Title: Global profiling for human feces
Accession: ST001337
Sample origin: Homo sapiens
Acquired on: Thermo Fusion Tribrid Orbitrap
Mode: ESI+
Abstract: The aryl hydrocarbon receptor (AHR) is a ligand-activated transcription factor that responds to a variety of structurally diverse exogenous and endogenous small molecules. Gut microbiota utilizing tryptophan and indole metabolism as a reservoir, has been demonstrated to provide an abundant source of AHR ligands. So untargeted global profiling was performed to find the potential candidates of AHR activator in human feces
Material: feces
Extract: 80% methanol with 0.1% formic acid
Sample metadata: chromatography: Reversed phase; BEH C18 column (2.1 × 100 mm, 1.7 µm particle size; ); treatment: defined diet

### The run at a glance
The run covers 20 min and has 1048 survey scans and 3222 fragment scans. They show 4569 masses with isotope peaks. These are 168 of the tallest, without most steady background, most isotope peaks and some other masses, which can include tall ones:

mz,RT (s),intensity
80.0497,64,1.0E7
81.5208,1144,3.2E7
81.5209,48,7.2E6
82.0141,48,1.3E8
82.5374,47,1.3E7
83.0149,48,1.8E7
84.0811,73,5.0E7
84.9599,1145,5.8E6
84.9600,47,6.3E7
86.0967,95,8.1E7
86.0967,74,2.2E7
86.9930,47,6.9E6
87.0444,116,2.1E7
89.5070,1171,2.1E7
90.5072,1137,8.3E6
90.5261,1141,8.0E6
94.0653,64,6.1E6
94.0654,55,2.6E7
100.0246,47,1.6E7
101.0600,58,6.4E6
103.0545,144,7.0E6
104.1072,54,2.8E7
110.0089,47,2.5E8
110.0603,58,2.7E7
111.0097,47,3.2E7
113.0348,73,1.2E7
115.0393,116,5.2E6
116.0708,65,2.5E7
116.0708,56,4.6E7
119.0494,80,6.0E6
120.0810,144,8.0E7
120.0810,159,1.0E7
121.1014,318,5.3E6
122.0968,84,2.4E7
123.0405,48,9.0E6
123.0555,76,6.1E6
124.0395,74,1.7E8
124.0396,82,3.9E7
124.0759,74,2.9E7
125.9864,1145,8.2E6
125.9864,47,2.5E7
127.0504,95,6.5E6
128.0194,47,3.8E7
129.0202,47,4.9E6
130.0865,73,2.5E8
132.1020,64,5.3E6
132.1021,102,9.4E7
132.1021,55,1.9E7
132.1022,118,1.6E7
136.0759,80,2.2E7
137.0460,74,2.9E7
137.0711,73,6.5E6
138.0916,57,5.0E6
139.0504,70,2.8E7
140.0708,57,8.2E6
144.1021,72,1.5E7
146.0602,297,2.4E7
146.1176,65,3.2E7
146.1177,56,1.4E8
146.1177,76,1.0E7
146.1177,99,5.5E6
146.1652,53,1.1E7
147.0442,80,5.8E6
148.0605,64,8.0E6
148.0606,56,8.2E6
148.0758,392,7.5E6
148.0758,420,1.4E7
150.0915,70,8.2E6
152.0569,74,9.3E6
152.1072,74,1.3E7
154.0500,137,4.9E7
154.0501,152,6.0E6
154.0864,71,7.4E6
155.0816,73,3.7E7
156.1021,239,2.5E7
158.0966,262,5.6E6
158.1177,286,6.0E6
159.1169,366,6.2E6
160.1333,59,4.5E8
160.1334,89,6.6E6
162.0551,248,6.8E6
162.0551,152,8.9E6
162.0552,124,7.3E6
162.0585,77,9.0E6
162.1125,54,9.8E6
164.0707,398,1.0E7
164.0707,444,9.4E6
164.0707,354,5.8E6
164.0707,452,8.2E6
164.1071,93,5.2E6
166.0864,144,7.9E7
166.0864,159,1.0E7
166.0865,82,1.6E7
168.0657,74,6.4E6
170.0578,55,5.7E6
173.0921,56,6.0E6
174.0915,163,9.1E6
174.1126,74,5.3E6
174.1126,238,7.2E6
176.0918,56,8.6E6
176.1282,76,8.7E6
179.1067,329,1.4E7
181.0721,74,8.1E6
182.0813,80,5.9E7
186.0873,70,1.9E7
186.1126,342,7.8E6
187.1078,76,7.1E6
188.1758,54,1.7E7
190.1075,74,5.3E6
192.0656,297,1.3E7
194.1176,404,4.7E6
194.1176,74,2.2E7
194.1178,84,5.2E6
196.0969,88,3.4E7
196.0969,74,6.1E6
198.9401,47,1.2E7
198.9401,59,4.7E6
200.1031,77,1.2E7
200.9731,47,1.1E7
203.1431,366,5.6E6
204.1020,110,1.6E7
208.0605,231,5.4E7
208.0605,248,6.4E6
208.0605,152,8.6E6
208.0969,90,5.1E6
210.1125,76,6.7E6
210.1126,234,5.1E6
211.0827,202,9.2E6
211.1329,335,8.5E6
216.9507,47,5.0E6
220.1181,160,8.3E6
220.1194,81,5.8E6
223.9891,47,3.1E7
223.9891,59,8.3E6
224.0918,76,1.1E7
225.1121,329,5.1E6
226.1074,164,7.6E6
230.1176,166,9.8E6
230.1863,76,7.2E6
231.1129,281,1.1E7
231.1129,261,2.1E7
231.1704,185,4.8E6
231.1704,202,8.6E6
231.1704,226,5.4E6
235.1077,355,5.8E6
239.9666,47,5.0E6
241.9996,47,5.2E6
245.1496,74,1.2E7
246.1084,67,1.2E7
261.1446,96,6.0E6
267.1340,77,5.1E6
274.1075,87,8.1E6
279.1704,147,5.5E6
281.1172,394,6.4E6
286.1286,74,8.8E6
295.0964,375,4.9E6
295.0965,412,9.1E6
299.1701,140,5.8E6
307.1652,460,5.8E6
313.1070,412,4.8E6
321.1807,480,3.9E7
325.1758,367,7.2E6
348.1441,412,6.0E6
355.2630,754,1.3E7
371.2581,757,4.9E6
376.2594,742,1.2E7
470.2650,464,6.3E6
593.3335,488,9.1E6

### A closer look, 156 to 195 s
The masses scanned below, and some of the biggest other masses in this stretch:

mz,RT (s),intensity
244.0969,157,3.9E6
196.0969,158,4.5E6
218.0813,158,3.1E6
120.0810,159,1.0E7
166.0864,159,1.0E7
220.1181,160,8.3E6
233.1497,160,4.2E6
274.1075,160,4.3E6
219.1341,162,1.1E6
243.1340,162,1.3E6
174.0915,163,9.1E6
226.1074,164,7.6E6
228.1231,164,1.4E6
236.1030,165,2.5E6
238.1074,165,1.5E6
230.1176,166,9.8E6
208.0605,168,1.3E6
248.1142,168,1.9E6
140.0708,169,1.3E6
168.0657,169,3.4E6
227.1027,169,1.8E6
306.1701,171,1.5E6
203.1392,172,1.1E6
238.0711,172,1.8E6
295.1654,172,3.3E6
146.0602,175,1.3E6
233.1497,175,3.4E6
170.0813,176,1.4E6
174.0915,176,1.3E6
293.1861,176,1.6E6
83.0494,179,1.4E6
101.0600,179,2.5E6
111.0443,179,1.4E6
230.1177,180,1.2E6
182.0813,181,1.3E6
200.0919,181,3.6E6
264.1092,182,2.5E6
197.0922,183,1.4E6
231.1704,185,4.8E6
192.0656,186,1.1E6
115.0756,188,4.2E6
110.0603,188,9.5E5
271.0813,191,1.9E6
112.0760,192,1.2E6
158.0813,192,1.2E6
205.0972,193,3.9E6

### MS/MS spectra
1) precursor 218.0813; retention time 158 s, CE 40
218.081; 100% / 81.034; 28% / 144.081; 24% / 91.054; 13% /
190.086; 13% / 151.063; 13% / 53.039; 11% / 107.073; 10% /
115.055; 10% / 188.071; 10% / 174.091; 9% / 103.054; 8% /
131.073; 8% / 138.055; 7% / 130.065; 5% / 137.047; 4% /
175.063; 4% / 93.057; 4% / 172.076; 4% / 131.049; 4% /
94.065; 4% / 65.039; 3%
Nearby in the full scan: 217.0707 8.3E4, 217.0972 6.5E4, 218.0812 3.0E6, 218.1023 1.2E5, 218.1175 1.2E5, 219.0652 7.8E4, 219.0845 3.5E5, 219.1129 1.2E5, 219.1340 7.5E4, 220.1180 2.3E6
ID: Ion formula probably C12H12NO3+. Estimated probability 0.82.
Possible structures for C12H11NO3 [M+H]+ (probability): Cc1ccc(C(=O)OCc2ccco2)cn1 (in silico) (10%); Cc1ncc(Cc2ccco2)cc1C(=O)O (in silico) (3%); something else (87%)
Peak formulas, by exact mass: 53.039 C4H5+; 65.039 C5H5+; 81.034 C5H5O+; 91.054 C7H7+; 94.065 C6H8N+; 103.054 C8H7+; 107.073 C7H9N+•; 115.055 C9H7+; 130.065 C9H8N+ (loss of C3H4O3); 131.049 C9H7O+ (loss of C3H5NO2); 131.073 C9H9N+•; 137.047 C7H7NO2+•; 138.055 C7H8NO2+ (loss of C5H4O); 144.081 C10H10N+ (loss of C2H2O3); 151.063 C8H9NO2+•; 172.076 C11H10NO+ (loss of CH2O2); 174.091 C11H12NO+ (loss of CO2); 175.063 C10H9NO2+•; 188.071 C11H10NO2+ (loss of CH2O); 190.086 C11H12NO2+ (loss of CO); 218.081 C12H12NO3+ precursor

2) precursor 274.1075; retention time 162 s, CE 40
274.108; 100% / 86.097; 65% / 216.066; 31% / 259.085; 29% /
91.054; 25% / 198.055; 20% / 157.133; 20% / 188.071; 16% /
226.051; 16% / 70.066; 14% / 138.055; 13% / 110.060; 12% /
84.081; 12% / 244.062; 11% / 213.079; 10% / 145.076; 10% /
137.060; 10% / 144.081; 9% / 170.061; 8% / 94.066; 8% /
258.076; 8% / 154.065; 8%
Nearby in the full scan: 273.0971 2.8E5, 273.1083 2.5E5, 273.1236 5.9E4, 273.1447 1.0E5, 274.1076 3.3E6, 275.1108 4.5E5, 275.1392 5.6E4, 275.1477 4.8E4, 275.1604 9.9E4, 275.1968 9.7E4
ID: Best formula C15H15NO4 as [M+H]+; not identified further.
Peak formulas, by exact mass: 70.066 C4H8N+; 84.081 C5H10N+; 91.054 C7H7+; 94.066 C6H8N+; 110.060 C6H8NO+; 137.060 C8H9O2+; 138.055 C7H8NO2+; 144.081 C10H10N+; 154.065 C11H8N+; 170.061 C11H8NO+; 188.071 C11H10NO2+ (loss of C4H6O2); 198.055 C12H8NO2+ (loss of C3H8O2); 213.079 C13H11NO2+•; 216.066 C12H10NO3+ (loss of C3H6O); 226.051 C13H8NO3+; 244.062 C13H10NO4+ (loss of C2H6); 258.076 C14H12NO4+ (loss of CH4); 259.085 C14H13NO4+•; 274.108 C15H16NO4+ precursor

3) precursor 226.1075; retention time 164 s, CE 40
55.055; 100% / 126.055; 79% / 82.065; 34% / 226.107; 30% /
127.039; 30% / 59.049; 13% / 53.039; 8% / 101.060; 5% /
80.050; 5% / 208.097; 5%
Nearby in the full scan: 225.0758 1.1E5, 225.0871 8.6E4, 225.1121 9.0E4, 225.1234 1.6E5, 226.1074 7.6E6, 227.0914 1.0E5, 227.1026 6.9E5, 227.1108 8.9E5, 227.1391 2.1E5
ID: Ion formula C11H16NO4+; adduct and structure open. Estimated probability 0.99.
Peak formulas, by exact mass: 53.039 C4H5+; 55.055 C4H7+; 59.049 C3H7O+; 80.050 C5H6N+; 82.065 C5H8N+; 101.060 C5H9O2+; 126.055 C6H8NO2+; 127.039 C6H7O3+ (loss of C5H9NO); 208.097 C11H14NO3+ (loss of H2O); 226.107 C11H16NO4+ precursor

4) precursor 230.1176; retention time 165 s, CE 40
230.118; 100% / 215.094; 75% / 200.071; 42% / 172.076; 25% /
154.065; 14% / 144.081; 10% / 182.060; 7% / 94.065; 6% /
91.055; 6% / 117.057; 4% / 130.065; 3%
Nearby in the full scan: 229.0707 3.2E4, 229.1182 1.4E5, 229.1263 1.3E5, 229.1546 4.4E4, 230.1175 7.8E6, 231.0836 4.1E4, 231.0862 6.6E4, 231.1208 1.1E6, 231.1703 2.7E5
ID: Ion formula C14H16NO2+; adduct and structure open. Estimated probability 1.00.
Peak formulas, by exact mass: 91.055 C7H7+; 94.065 C6H8N+; 130.065 C9H8N+; 144.081 C10H10N+ (loss of C4H6O2); 154.065 C11H8N+ (loss of C3H8O2); 172.076 C11H10NO+ (loss of C3H6O); 182.060 C12H8NO+; 200.071 C12H10NO2+ (loss of C2H6); 215.094 C13H13NO2+•; 230.118 C14H16NO2+ precursor

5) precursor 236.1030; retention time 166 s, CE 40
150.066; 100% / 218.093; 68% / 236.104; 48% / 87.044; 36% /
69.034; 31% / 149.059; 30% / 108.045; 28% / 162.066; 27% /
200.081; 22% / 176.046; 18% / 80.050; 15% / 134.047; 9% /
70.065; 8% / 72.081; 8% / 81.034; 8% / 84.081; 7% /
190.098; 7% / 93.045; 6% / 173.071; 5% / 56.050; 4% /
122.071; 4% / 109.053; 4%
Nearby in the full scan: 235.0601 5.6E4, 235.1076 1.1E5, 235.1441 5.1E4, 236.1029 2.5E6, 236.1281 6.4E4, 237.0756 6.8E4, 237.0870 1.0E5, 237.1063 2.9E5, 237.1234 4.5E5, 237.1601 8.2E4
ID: Ion C11H14N3O3+, likely [M+H]+ of C11H13N3O3; structure open. Estimated probability 0.91.
Possible structures for C11H13N3O3 [M+H]+ (probability): O=C(O)CCCNc1nc2ccc(O)cc2[nH]1 (in silico) (18%); something else (82%)
Peak formulas, by exact mass: 56.050 C3H6N+; 69.034 C4H5O+; 70.065 C4H8N+; 72.081 C4H10N+; 80.050 C5H6N+; 81.034 C5H5O+; 84.081 C5H10N+; 87.044 C4H7O2+; 93.045 C5H5N2+; 108.045 C6H6NO+; 122.071 C6H8N3+; 149.059 C7H7N3O+•; 150.066 C7H8N3O+ (loss of C4H6O2); 162.066 C8H8N3O+ (loss of C3H6O2); 173.071 C10H9N2O+ (loss of CH5NO2); 176.046 C8H6N3O2+ (loss of C3H8O); 190.098 C10H12N3O+ (loss of CH2O2); 200.081 C11H10N3O+ (loss of 2 H2O); 218.093 C11H12N3O2+ (loss of H2O); 236.104 C11H14N3O3+ precursor

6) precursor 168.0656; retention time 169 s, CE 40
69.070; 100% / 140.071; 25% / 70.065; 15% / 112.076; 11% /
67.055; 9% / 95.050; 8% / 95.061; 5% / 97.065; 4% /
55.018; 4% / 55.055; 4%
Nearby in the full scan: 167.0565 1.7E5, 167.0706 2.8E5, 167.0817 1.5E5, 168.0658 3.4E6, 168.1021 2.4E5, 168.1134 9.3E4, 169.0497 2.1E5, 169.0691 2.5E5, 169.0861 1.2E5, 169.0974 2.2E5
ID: Ion formula C8H10NO3+; adduct and structure open. Estimated probability 0.99.
Peak formulas, by exact mass: 55.018 C3H3O+; 55.055 C4H7+; 67.055 C5H7+; 69.070 C5H9+ (loss of C3HNO3); 70.065 C4H8N+ (loss of C4H2O3); 95.050 C6H7O+ (loss of C2H3NO2); 97.065 C6H9O+ (loss of C2HNO2); 112.076 C6H10NO+ (loss of C2O2); 140.071 C7H10NO2+ (loss of CO)

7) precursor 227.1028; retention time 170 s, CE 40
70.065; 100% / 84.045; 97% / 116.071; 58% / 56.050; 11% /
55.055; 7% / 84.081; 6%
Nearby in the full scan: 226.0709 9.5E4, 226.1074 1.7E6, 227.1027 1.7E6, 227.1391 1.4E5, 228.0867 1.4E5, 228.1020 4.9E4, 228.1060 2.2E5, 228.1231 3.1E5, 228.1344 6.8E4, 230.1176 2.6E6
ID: PyroGlu-Pro, C10H14N2O4, [M+H]+, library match (level 2). SMILES O=C1CCC(C(=O)N2CCCC2C(=O)O)N1.
Peak formulas, by exact mass: 56.050 C3H6N+; 70.065 C4H8N+ pyrrolinium (proline/pyrrolidine immonium); 84.045 C4H6NO+ from *C1CCC(=O)N1; 84.081 C5H10N+; 116.071 C5H10NO2+

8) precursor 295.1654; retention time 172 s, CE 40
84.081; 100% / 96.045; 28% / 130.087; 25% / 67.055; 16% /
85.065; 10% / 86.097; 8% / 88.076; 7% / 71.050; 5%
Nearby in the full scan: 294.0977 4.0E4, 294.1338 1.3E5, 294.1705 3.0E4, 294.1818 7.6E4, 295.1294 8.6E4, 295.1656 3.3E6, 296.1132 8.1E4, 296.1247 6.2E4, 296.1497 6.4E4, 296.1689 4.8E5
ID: Ion formula C15H23N2O4+; adduct and structure open. Estimated probability 0.92.
Peak formulas, by exact mass: 67.055 C5H7+; 71.050 C4H7O+; 84.081 C5H10N+; 85.065 C5H9O+; 86.097 C5H12N+; 88.076 C4H10NO+; 96.045 C5H6NO+; 130.087 C6H12NO2+

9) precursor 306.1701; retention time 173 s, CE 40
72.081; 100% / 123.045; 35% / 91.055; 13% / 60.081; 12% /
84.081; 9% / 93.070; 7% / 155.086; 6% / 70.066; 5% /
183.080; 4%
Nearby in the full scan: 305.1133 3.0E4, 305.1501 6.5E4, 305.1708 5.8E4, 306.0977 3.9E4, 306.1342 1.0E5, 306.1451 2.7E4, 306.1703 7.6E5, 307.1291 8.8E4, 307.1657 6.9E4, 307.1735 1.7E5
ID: Ion formula probably C17H24NO4+. Estimated probability 0.68.
Peak formulas, by exact mass: 60.081 C3H10N+; 70.066 C4H8N+; 72.081 C4H10N+; 84.081 C5H10N+; 91.055 C7H7+; 93.070 C7H9+; 123.045 C7H7O2+; 155.086 C12H11+

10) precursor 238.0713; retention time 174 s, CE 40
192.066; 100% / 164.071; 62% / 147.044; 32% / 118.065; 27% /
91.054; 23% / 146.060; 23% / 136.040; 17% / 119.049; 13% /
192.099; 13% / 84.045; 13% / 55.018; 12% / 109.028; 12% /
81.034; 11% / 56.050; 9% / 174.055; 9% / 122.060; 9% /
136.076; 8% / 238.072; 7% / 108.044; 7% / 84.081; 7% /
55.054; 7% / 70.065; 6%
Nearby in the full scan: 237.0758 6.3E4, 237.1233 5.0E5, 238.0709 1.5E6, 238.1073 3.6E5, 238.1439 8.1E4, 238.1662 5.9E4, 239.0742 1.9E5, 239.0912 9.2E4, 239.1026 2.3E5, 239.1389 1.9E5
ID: Ion C11H12NO5+, likely [M+H]+ of C11H11NO5; structure open. Estimated probability 0.82.
Possible structures for C11H11NO5 [M+H]+ (probability): O=C(O)C1CCC(=O)N1c1ccc(O)c(O)c1 (in silico) (19%); something else (81%)
Peak formulas, by exact mass: 55.018 C3H3O+; 55.054 C4H7+; 56.050 C3H6N+; 70.065 C4H8N+; 81.034 C5H5O+; 84.045 C4H6NO+; 91.054 C7H7+; 108.044 C6H6NO+; 109.028 C6H5O2+; 118.065 C8H8N+; 119.049 C8H7O+; 122.060 C7H8NO+; 136.040 C7H6NO2+; 136.076 C8H10NO+; 146.060 C9H8NO+ (loss of C2H4O4); 147.044 C9H7O2+ (loss of C2H5NO3); 164.071 C9H10NO2+ (loss of C2H2O3); 174.055 C10H8NO2+ (loss of CH2O2 + H2O); 192.066 C10H10NO3+ (loss of CH2O2); 238.072 C11H12NO5+ precursor

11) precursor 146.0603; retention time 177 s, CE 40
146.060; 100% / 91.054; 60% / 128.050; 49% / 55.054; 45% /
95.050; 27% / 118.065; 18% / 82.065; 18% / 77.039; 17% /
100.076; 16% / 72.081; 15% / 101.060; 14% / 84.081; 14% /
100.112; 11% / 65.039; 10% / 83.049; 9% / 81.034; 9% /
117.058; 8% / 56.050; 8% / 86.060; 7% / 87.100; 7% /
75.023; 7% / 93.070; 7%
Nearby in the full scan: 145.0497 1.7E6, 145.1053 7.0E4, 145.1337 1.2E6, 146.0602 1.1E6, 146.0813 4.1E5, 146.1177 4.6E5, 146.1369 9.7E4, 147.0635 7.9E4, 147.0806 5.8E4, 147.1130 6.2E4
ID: Ion formula C9H8NO+; adduct and structure open. Possibly formed in the source. The spectrum may be mixed.

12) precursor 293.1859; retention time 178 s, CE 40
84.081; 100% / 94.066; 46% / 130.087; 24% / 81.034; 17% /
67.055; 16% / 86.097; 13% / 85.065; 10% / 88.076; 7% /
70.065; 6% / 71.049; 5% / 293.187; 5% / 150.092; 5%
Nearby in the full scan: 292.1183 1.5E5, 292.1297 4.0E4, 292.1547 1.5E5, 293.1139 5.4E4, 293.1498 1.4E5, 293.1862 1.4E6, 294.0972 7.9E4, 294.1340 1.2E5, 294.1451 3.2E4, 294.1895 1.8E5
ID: Ion formula C16H25N2O3+; adduct and structure open. Estimated probability 0.99. Likely class: Carboxylic acids and derivatives.
Peak formulas, by exact mass: 67.055 C5H7+; 70.065 C4H8N+; 71.049 C4H7O+; 81.034 C5H5O+; 84.081 C5H10N+; 85.065 C5H9O+; 86.097 C5H12N+; 88.076 C4H10NO+; 94.066 C6H8N+; 130.087 C6H12NO2+; 150.092 C9H12NO+; 293.187 C16H25N2O3+ precursor

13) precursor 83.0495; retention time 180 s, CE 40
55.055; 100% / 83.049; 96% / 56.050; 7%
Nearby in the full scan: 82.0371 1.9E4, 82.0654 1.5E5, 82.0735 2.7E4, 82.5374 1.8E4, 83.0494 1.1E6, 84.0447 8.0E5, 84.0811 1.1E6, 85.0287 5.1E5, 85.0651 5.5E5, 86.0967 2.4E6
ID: Ion formula C5H7O+; adduct and structure open. Estimated probability 1.00.
Peak formulas, by exact mass: 55.055 C4H7+ (loss of CO); 83.049 C5H7O+ precursor

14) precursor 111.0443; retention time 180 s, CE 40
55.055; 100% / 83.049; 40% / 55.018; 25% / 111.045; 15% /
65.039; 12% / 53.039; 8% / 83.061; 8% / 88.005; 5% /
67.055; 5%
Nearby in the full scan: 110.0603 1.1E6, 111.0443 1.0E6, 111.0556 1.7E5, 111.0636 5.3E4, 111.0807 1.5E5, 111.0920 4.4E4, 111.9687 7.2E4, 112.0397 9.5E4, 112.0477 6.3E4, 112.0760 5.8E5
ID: Ion formula C6H7O2+; adduct and structure open. Possibly formed in the source. Estimated probability 1.00.
Peak formulas, by exact mass: 53.039 C4H5+ (loss of C2H2O2); 55.018 C3H3O+ (loss of C3H4O); 55.055 C4H7+ (loss of C2O2); 65.039 C5H5+ (loss of CH2O2); 67.055 C5H7+ (loss of CO2); 83.049 C5H7O+ (loss of CO); 111.045 C6H7O2+ precursor

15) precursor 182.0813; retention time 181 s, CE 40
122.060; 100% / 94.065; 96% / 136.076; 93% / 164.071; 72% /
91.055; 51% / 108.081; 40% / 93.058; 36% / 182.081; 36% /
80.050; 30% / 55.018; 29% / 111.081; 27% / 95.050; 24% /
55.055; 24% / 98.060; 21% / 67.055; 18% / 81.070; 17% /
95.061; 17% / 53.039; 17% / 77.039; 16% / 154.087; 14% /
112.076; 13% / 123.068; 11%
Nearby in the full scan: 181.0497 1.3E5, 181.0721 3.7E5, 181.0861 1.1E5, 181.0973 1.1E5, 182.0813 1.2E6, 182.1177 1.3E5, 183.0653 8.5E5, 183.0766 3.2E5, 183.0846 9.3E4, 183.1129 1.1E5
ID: Ion formula C9H12NO3+; adduct and structure open. Estimated probability 0.99.
Peak formulas, by exact mass: 53.039 C4H5+; 55.018 C3H3O+; 55.055 C4H7+; 67.055 C5H7+; 77.039 C6H5+; 80.050 C5H6N+; 81.070 C6H9+; 91.055 C7H7+ (loss of C2H5NO3); 93.058 C6H7N+•; 94.065 C6H8N+ (loss of C3H4O3); 95.050 C6H7O+ (loss of C3H5NO2); 98.060 C5H8NO+ (loss of C4H4O2); 108.081 C7H10N+ (loss of C2H2O3); 111.081 C7H11O+ (loss of C2HNO2); 112.076 C6H10NO+ (loss of C3H2O2); 122.060 C7H8NO+ (loss of C2H4O2); 123.068 C7H9NO+•; 136.076 C8H10NO+ (loss of CH2O2); 154.087 C8H12NO2+ (loss of CO); 164.071 C9H10NO2+ (loss of H2O); 182.081 C9H12NO3+ precursor

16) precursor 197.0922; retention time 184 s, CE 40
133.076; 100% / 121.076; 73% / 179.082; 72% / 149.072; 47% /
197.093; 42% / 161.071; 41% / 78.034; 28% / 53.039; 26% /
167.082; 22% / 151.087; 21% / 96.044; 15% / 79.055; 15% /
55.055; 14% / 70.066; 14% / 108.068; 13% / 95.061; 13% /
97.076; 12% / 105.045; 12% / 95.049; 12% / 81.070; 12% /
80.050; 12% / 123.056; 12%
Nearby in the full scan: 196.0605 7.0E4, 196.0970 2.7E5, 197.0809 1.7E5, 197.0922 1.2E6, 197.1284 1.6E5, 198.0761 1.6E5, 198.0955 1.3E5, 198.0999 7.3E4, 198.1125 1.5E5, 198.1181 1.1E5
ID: Ion formula C9H13N2O3+; adduct and structure open. Estimated probability 0.98.
Possible structures for C9H12N2O3 [M+H]+ (probability): 2-(hydroxymethyl)-5-pyrimidin-2-yloxolan-3-ol, OCC1OC(c2ncccn2)CC1O (10%); something else (90%)
Peak formulas, by exact mass: 53.039 C4H5+; 55.055 C4H7+; 70.066 C4H8N+; 78.034 C5H4N+; 79.055 C6H7+; 80.050 C5H6N+; 81.070 C6H9+; 95.049 C6H7O+; 95.061 C5H7N2+; 96.044 C5H6NO+; 97.076 C5H9N2+; 105.045 C6H5N2+ (loss of C3H8O3); 108.068 C6H8N2+•; 121.076 C7H9N2+ (loss of C2H4O3); 123.056 C6H7N2O+ (loss of C3H6O2); 133.076 C8H9N2+ (loss of CH2O2 + H2O); 149.072 C8H9N2O+ (loss of CH4O2); 151.087 C8H11N2O+ (loss of CH2O2); 161.071 C9H9N2O+ (loss of 2 H2O); 167.082 C8H11N2O2+ (loss of CH2O); 179.082 C9H11N2O2+ (loss of H2O); 197.093 C9H13N2O3+ precursor

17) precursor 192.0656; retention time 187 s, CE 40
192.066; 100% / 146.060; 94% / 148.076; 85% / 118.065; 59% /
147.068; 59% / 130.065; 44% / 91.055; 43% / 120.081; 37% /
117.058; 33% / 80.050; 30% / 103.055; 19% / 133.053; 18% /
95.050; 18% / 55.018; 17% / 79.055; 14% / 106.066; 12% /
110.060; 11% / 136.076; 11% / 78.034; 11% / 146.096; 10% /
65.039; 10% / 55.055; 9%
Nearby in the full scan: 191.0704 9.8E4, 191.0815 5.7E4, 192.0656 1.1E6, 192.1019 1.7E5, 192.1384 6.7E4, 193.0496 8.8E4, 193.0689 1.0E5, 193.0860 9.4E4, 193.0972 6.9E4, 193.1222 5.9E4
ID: Ion C10H10NO3+, likely [M+H]+ of C10H9NO3; structure open. Estimated probability 0.83.
Peak formulas, by exact mass: 55.018 C3H3O+; 55.055 C4H7+; 65.039 C5H5+; 78.034 C5H4N+; 79.055 C6H7+; 80.050 C5H6N+; 91.055 C7H7+; 95.050 C6H7O+ (loss of C4H3NO2); 103.055 C8H7+ (loss of C2H3NO3); 106.066 C7H8N+ (loss of C3H2O3); 110.060 C6H8NO+ (loss of C4H2O2); 117.058 C8H7N+•; 118.065 C8H8N+ (loss of C2H2O3); 120.081 C8H10N+ (loss of C2O3); 130.065 C9H8N+ (loss of CH2O3); 133.053 C8H7NO+•; 136.076 C8H10NO+ (loss of C2O2); 146.060 C9H8NO+ (loss of CH2O2); 147.068 C9H9NO+•; 148.076 C9H10NO+ (loss of CO2); 192.066 C10H10NO3+ precursor

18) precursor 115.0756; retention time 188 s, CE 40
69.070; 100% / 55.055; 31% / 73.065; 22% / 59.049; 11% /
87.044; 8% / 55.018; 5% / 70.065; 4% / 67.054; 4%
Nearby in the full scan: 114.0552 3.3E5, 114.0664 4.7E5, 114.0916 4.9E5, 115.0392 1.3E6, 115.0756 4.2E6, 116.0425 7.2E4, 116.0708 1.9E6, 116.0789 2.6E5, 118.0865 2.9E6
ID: Ion C6H11O2+, likely [M+H]+ of C6H10O2; structure open. Estimated probability 0.97.
Peak formulas, by exact mass: 55.018 C3H3O+ (loss of C3H8O); 55.055 C4H7+ (loss of C2H4O2); 59.049 C3H7O+ (loss of C3H4O); 67.054 C5H7+ (loss of CH4O2); 69.070 C5H9+ (loss of CH2O2); 73.065 C4H9O+ (loss of C2H2O); 87.044 C4H7O2+ (loss of C2H4)

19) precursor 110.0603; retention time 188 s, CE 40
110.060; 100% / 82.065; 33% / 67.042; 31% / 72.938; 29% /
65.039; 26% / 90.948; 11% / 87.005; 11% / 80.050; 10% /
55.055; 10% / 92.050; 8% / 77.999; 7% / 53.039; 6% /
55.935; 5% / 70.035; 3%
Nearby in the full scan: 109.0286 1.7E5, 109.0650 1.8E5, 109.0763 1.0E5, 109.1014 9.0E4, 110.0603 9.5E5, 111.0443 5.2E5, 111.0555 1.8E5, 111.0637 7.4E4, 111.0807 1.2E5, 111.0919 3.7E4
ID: Ion formula probably C6H8NO+. Estimated probability 0.71.
Peak formulas, by exact mass: 53.039 C4H5+ (loss of C2H3NO); 55.055 C4H7+ (loss of C2HNO); 65.039 C5H5+ (loss of CH3NO); 80.050 C5H6N+ (loss of CH2O); 82.065 C5H8N+ (loss of CO); 92.050 C6H6N+ (loss of H2O); 110.060 C6H8NO+ precursor

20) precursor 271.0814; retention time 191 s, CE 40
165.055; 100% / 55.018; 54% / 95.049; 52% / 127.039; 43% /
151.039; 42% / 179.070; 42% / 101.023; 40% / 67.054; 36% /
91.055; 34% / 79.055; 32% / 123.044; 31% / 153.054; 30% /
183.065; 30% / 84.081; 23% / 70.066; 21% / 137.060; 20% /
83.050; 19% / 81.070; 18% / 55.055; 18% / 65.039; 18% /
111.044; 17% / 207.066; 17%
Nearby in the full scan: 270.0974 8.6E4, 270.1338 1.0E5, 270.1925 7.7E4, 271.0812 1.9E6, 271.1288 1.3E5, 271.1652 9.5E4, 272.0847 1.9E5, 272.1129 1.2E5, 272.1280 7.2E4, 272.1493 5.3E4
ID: Best formula C12H14O7 as [M+H]+; not identified further.
Peak formulas, by exact mass: 55.018 C3H3O+; 55.055 C4H7+; 65.039 C5H5+; 67.054 C5H7+; 79.055 C6H7+; 81.070 C6H9+; 83.050 C5H7O+; 91.055 C7H7+; 95.049 C6H7O+; 101.023 C4H5O3+; 111.044 C6H7O2+; 123.044 C7H7O2+; 127.039 C6H7O3+; 137.060 C8H9O2+; 151.039 C8H7O3+; 153.054 C8H9O3+; 165.055 C9H9O3+; 179.070 C10H11O3+ (loss of C2H4O4); 183.065 C9H11O4+ (loss of C3H4O3); 207.066 C11H11O4+ (loss of CH2O2 + H2O)

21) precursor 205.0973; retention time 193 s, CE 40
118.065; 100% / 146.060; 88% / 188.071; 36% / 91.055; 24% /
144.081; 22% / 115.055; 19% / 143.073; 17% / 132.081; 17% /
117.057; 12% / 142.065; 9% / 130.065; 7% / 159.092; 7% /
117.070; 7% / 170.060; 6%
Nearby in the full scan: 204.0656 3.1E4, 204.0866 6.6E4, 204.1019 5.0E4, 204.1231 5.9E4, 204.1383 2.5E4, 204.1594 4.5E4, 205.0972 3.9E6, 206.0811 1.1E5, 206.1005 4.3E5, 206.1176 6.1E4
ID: Tryptophan, C11H12N2O2, [M+H]+, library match (level 2). SMILES C(N)(Cc1c[nH]c2ccccc12)C(=O)O.
Peak formulas, by exact mass: 91.055 C7H7+; 115.055 C9H7+ (loss of C2H6N2O2); 117.057 C8H7N+•; 117.070 C9H9+ (loss of C2H4N2O2); 118.065 C8H8N+ from *c1c[nH]c2ccccc12; 130.065 C9H8N+ indolylmethyl (quinolinium); 132.081 C9H10N+ from *Cc1c[nH]c2ccccc12; 142.065 C10H8N+ (loss of CH5NO2); 143.073 C10H9N+•; 144.081 C10H10N+ (loss of CH3NO2); 146.060 C9H8NO+ (loss of C2H5NO); 159.092 C10H11N2+ tryptophan immonium; 170.060 C11H8NO+ (loss of H2O + NH3); 188.071 C11H10NO2+ (loss of NH3)

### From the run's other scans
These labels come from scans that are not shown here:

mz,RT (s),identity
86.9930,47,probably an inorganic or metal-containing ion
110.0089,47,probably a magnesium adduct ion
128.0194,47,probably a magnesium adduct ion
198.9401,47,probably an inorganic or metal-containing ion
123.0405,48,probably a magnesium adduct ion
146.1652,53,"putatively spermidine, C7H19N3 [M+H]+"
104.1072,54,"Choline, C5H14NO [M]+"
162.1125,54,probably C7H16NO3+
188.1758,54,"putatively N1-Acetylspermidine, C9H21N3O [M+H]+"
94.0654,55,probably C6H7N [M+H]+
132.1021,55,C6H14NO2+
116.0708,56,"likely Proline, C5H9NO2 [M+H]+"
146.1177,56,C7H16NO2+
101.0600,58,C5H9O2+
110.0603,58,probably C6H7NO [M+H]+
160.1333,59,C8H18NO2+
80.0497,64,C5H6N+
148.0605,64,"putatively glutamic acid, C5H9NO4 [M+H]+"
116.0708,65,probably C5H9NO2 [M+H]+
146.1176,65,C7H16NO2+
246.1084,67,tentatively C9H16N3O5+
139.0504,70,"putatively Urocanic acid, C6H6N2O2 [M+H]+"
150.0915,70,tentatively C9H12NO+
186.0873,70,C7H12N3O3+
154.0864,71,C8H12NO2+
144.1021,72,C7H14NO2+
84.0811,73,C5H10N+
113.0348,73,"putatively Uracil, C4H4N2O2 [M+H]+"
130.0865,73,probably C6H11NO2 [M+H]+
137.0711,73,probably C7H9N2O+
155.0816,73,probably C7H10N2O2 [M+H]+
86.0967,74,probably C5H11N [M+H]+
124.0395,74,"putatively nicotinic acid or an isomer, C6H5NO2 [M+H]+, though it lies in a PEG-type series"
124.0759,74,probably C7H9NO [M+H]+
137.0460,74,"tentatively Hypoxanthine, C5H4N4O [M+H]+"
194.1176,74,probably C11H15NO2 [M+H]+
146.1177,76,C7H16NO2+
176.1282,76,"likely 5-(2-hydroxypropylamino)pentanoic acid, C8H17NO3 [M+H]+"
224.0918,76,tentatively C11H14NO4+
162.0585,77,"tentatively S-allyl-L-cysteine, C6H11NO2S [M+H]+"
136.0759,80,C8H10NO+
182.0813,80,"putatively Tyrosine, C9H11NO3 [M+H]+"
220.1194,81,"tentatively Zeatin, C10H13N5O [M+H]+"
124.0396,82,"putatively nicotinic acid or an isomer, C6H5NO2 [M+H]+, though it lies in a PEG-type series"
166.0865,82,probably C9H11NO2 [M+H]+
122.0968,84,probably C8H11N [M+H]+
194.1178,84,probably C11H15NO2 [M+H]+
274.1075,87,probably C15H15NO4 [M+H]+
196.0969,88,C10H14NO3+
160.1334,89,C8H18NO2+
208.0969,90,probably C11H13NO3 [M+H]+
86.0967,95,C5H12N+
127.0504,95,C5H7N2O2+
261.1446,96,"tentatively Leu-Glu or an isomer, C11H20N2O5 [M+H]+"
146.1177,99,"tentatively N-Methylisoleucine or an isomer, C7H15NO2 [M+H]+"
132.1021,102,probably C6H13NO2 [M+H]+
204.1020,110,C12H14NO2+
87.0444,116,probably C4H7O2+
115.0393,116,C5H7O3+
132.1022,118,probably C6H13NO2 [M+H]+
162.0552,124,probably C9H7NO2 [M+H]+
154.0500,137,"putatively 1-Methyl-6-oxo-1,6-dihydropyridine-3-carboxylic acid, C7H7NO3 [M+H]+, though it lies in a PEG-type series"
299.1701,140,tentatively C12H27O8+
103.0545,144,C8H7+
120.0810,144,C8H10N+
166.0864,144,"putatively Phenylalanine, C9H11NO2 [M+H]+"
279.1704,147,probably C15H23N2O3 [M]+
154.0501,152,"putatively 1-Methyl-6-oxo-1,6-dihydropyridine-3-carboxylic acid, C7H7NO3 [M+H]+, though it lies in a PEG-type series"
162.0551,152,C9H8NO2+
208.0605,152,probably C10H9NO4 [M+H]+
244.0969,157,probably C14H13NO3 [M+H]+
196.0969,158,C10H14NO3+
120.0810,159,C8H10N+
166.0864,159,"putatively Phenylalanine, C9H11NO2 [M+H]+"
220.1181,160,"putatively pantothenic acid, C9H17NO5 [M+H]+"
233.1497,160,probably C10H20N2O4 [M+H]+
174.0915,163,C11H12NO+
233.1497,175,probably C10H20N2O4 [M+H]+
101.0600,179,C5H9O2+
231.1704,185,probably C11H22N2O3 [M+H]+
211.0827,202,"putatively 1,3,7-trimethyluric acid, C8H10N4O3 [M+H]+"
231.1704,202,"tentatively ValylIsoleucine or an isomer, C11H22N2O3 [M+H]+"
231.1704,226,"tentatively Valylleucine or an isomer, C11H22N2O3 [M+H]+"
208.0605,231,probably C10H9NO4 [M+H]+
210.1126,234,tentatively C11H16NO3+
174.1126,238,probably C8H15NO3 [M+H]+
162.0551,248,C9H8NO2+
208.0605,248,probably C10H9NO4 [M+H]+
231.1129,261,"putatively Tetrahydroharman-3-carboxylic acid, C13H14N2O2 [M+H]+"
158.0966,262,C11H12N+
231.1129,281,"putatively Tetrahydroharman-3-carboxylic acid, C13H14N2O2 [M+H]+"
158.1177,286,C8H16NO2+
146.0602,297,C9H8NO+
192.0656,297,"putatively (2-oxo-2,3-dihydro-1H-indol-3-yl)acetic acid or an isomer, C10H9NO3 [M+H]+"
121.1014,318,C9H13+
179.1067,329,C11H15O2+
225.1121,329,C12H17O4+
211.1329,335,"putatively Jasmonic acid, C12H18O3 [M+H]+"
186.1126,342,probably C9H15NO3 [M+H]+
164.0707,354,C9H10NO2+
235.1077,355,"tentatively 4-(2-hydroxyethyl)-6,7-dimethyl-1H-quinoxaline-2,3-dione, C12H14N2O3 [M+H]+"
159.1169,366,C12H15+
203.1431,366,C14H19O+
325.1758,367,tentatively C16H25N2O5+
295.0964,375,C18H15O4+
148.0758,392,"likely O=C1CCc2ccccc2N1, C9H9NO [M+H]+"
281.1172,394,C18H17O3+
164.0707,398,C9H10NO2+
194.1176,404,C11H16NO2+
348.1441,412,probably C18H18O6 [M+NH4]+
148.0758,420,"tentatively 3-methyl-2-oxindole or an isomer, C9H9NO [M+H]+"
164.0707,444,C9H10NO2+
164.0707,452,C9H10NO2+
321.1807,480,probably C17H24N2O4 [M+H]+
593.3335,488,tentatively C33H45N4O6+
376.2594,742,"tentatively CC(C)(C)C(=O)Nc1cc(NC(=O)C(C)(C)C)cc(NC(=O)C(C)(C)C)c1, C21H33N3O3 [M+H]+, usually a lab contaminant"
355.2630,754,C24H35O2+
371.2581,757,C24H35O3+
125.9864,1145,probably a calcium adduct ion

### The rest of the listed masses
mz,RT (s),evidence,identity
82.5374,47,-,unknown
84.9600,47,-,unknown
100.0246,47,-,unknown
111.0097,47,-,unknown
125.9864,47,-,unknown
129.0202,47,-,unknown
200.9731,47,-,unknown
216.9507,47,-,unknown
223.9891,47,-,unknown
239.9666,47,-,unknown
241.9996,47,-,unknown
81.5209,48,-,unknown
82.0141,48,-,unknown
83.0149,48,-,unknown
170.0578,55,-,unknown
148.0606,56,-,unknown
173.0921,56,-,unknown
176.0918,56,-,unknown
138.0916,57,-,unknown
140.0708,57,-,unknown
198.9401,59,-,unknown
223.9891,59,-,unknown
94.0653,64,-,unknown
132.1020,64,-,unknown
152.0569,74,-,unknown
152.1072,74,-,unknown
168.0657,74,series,"likely an ethoxylated polymer, one of a series with steps of C2H4O"
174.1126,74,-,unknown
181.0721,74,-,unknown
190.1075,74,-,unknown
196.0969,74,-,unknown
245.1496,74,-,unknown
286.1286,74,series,"likely an ethoxylated polymer, one of a series with steps of C2H4O"
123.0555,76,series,"likely an ethoxylated polymer, one of a series with steps of C2H4O"
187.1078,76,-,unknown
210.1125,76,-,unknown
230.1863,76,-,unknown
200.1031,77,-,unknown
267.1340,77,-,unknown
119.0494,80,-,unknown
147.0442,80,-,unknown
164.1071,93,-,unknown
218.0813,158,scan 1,tentatively C12H12NO3+
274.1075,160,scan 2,probably C15H15NO4 [M+H]+
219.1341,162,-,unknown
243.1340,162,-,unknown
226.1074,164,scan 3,C11H16NO4+
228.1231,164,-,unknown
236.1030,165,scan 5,probably C11H13N3O3 [M+H]+
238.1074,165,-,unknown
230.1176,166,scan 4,C14H16NO2+
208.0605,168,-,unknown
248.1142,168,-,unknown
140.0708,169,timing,"probably an in-source fragment of the molecule that gives 168.0657 (C8H10NO3+), in a PEG-type series, so probably a contaminant"
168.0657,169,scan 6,"C8H10NO3+, in a PEG-type series, so probably a contaminant"
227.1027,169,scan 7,"putatively PyroGlu-Pro, C10H14N2O4 [M+H]+"
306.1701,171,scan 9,tentatively C17H24NO4+
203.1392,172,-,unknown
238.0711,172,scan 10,probably C11H11NO5 [M+H]+
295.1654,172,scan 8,C15H23N2O4+
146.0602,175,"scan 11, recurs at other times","probably C9H8NO+ (the spectrum may be mixed) (perhaps background, or a peak's tail)"
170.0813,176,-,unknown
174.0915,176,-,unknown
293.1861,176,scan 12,C16H25N2O3+
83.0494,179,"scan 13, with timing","C5H7O+, probably an in-source fragment of the molecule that gives 111.0443 (C6H7O2+)"
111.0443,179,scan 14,C6H7O2+
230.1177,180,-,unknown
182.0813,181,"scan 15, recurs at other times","C9H12NO3+ (perhaps background, or a peak's tail)"
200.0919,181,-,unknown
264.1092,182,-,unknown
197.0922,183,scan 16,C9H13N2O3+
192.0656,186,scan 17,probably C10H9NO3 [M+H]+
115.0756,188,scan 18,probably C6H10O2 [M+H]+
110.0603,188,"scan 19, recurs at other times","tentatively C6H8NO+ (perhaps background, or a peak's tail)"
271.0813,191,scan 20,probably C12H14O7 [M+H]+
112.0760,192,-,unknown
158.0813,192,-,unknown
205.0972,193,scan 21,"putatively Tryptophan, C11H12N2O2 [M+H]+"
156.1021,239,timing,probably [M+H-H2O]+ of the molecule that gives 174.1126 (C8H15NO3)
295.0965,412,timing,probably [M+H-2H2O]+ of the molecule that gives 348.1441 (C18H18O6)
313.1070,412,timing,probably [M+H-H2O]+ of the molecule that gives 348.1441 (C18H18O6)
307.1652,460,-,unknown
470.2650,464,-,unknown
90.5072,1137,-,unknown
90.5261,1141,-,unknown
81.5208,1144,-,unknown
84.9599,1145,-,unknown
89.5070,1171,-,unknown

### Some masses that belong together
- At 238 s, 2 masses probably come from one molecule, C8H15NO3: 174.1126 [M+H]+ and 156.1021 [M+H-H2O]+.
- At 412 s, 3 masses probably come from one molecule, C18H18O6: 348.1441 [M+NH4]+, 313.1070 [M+H-H2O]+ and 295.0965 [M+H-2H2O]+.